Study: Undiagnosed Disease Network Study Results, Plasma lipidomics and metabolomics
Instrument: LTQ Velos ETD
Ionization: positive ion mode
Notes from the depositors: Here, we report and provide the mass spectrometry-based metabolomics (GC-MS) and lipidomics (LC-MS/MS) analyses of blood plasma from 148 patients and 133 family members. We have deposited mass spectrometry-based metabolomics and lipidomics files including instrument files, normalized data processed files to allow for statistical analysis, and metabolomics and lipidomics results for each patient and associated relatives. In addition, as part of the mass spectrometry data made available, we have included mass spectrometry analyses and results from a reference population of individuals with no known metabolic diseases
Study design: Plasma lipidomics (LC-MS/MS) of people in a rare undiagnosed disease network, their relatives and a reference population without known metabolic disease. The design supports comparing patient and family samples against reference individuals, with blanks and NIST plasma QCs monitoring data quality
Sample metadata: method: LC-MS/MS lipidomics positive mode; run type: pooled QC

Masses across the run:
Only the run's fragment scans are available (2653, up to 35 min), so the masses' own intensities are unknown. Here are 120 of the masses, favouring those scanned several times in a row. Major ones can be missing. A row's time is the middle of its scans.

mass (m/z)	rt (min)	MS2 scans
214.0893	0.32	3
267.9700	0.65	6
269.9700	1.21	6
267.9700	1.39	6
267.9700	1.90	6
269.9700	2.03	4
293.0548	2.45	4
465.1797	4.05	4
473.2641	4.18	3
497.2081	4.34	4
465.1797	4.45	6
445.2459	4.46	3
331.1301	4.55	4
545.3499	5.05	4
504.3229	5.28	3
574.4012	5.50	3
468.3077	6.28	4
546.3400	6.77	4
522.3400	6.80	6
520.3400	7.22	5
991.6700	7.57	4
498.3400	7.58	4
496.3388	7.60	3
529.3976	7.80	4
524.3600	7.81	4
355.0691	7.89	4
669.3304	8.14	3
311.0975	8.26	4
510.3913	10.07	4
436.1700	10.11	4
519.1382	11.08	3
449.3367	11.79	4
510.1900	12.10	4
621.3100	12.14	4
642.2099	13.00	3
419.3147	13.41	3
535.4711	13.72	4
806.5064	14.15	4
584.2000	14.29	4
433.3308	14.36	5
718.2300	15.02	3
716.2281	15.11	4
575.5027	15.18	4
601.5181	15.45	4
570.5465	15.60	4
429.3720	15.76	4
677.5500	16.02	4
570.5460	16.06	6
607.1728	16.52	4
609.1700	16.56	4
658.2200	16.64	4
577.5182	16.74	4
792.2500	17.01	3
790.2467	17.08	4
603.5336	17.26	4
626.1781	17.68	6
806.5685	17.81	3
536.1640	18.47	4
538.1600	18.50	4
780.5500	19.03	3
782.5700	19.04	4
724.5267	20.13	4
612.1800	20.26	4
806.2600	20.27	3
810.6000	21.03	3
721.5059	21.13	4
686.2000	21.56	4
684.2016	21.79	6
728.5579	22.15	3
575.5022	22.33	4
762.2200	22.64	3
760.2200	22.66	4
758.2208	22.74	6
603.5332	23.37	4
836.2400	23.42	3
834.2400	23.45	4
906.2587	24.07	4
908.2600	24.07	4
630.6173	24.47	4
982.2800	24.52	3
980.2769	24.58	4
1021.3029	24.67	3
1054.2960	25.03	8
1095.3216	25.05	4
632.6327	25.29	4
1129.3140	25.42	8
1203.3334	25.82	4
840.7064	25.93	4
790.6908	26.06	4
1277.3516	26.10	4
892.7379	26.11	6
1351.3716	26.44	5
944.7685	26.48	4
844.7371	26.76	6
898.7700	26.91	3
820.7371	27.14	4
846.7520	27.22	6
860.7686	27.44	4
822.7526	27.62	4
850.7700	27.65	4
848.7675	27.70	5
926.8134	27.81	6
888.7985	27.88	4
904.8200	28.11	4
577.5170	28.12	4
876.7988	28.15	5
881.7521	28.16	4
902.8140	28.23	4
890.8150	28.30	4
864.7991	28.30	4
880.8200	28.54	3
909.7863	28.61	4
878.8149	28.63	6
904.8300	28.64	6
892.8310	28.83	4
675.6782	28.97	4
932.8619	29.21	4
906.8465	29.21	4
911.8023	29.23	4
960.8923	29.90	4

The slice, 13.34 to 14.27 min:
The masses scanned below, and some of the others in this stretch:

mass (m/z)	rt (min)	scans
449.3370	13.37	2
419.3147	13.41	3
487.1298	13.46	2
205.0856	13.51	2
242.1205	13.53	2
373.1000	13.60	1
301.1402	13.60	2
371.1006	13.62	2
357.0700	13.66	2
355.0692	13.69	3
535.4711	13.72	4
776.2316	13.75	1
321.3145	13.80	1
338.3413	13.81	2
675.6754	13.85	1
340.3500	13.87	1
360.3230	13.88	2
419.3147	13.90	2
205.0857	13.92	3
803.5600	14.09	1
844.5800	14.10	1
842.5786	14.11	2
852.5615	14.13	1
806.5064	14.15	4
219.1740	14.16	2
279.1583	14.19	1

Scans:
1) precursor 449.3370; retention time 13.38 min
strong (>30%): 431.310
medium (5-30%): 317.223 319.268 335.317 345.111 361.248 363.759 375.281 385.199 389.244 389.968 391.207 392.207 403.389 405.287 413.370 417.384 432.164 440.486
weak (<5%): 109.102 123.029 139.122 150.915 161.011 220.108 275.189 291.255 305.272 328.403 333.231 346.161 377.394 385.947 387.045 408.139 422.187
Ion formula probably C26H45N2O4+. A better scan would help confirm this. Some main peaks are unassigned, so the spectrum may be mixed.

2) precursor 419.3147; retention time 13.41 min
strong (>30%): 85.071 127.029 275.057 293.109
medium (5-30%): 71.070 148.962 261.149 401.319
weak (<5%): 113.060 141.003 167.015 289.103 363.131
Ion formula C26H43O4+; adduct and structure open. A better scan would help confirm this. Some main peaks are unassigned, so the spectrum may be mixed.

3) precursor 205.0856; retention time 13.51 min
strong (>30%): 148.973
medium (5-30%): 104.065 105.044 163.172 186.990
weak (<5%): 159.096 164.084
Ion formula probably C12H13O3+. A better scan would help confirm this. Some main peaks are unassigned, so the spectrum may be mixed.

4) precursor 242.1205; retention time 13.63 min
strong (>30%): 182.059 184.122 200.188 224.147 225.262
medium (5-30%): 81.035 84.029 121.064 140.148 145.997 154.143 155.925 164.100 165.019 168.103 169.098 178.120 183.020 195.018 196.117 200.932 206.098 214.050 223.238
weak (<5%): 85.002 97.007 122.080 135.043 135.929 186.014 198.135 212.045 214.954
Ion formula probably C12H20NO2S+. A better scan would help confirm this. Some main peaks are unassigned, so the spectrum may be mixed.

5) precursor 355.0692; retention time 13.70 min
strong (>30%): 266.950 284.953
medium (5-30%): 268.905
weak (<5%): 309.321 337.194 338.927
Reads as siloxane background ion. A better scan would help confirm this. Estimated probability 0.93.

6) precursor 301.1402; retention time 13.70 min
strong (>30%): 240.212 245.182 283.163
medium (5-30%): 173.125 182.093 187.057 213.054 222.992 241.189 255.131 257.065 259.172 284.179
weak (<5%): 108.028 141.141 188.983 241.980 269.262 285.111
Ion formula probably C16H22NaO4+. A better scan would help confirm this. Some main peaks are unassigned, so the spectrum may be mixed.

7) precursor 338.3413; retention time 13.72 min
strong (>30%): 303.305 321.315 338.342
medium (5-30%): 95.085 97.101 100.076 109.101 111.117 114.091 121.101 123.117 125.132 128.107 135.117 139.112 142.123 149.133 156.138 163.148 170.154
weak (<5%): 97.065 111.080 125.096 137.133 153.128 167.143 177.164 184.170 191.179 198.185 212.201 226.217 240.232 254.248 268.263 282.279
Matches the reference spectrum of FA 22:1 amide: C22H43NO, ion [M+H]+. Compound class: fatty acid amide.
Peaks:
m/z 97.101 C7H13+
m/z 109.101 C8H13+
m/z 111.117 C8H15+
m/z 114.091 C6H12NO+
m/z 121.101 C9H13+
m/z 123.117 C9H15+
m/z 125.132 C9H17+
m/z 128.107 C7H14NO+
m/z 135.117 C10H15+
m/z 137.133 C10H17+
m/z 139.112 C9H15O+
m/z 142.123 C8H16NO+
m/z 149.133 C11H17+
m/z 153.128 C10H17O+
m/z 156.138 C9H18NO+
m/z 163.148 C12H19+
m/z 167.143 C11H19O+
m/z 170.154 C10H20NO+
m/z 177.164 C13H21+
m/z 184.170 C11H22NO+
m/z 198.185 C12H24NO+
m/z 212.201 C13H26NO+
m/z 226.217 C14H28NO+
m/z 240.232 C15H30NO+ (C7H14 lost)
m/z 254.248 C16H32NO+ (C6H12 lost)
m/z 268.263 C17H34NO+ (C5H10 lost)
m/z 282.279 C18H36NO+ (C4H8 lost)
m/z 303.305 C22H39+ (H2O + NH3 lost)
m/z 321.315 C22H41O+ (NH3 lost)
m/z 338.342 precursor

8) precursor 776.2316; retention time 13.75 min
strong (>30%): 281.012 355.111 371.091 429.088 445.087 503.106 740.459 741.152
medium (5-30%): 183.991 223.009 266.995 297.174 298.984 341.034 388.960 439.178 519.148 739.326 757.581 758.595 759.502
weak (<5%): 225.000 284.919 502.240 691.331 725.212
Reads as siloxane background ion. A better scan would help confirm this. Estimated probability 0.93.

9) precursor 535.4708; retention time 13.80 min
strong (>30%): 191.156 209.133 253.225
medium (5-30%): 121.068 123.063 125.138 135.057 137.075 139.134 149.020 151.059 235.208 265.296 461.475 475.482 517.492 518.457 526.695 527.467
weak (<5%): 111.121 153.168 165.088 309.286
Ion formula C34H63O4+; adduct and structure open. A better scan would help confirm this. Some main peaks are unassigned, so the spectrum may be mixed.

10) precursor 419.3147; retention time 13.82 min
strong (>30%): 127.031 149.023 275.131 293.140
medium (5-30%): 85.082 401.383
Ion formula C26H43O4+; adduct and structure open. A better scan would help confirm this. Some main peaks are unassigned, so the spectrum may be mixed.

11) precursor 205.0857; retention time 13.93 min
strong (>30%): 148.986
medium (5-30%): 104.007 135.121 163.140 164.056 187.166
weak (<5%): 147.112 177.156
Ion formula C12H13O3+; adduct and structure open. A better scan would help confirm this. Some main peaks are unassigned, so the spectrum may be mixed.

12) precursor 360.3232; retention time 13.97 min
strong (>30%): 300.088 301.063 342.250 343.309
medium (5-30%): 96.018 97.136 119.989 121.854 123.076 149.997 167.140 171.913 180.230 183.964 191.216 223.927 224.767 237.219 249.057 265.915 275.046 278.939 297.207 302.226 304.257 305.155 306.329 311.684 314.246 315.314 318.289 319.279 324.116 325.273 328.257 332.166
This mass peaks at the same time as that of scan 7, and the two masses fit one molecule, C22H43NO, as [M+H]+ there and [M+Na]+ here. So this ion is probably C22H43NNaO+.

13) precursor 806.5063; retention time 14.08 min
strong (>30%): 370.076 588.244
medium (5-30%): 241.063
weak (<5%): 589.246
Ion formula probably C48H69N3NaO6+. A better scan would help confirm this. Some main peaks are unassigned, so the spectrum may be mixed.

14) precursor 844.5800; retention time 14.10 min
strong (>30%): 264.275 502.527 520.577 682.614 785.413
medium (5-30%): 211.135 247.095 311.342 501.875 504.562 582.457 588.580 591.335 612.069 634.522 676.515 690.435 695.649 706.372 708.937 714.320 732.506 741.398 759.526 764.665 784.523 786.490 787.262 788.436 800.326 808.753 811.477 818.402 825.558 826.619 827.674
Ion formula probably C49H83NO8P+. A better scan would help confirm this. Some main peaks are unassigned, so the spectrum may be mixed.

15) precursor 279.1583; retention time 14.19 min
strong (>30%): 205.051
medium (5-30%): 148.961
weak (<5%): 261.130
Ion formula probably C16H23O4+. Some main peaks are unassigned, so the spectrum may be mixed.

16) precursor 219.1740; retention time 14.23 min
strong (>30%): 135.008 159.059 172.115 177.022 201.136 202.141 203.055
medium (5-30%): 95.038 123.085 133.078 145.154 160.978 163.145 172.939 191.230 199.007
Ion formula probably C15H23O+. A better scan would help confirm this. Some main peaks are unassigned, so the spectrum may be mixed.

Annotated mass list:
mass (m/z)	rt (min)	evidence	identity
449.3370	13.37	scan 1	tentatively C26H45N2O4+ (the spectrum may be mixed)
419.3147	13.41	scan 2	probably C26H43O4+ (the spectrum may be mixed)
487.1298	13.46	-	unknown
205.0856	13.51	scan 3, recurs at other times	tentatively C12H13O3+ (the spectrum may be mixed) (perhaps background, or a peak's tail)
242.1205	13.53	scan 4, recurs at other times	tentatively C12H20NO2S+ (the spectrum may be mixed) (perhaps background, or a peak's tail)
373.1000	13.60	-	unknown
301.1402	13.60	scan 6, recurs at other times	tentatively C16H22NaO4+ (the spectrum may be mixed) (perhaps background, or a peak's tail)
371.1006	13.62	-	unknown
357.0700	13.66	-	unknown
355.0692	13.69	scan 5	probably a siloxane background ion
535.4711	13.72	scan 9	probably C34H63O4+ (the spectrum may be mixed)
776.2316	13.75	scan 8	probably a siloxane background ion
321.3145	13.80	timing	probably [M+H-NH3]+ of the molecule that gives 338.3413 (putatively FA 22:1 amide), usually a lab contaminant
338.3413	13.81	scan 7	putatively FA 22:1 amide, C22H43NO [M+H]+, usually a lab contaminant
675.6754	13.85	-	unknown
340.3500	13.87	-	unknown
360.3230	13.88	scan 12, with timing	probably [M+Na]+ of the molecule that gives 338.3413 (putatively FA 22:1 amide), usually a lab contaminant
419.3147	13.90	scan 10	probably C26H43O4+ (the spectrum may be mixed)
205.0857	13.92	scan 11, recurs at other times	probably C12H13O3+ (the spectrum may be mixed) (perhaps background, or a peak's tail)
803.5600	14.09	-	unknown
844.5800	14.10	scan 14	tentatively C49H83NO8P+ (the spectrum may be mixed)
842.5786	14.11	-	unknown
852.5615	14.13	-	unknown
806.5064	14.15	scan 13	tentatively C48H69N3NaO6+ (the spectrum may be mixed)
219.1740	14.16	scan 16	tentatively C15H23O+ (the spectrum may be mixed)
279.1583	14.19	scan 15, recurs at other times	tentatively C16H23O4+ (the spectrum may be mixed) (perhaps background, or a peak's tail)

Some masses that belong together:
- At 13.81 min, 3 masses probably come from one molecule, putatively FA 22:1 amide (C22H43NO), usually a lab contaminant: 338.3413 [M+H]+, 360.3230 [M+Na]+ and 321.3145 [M+H-NH3]+.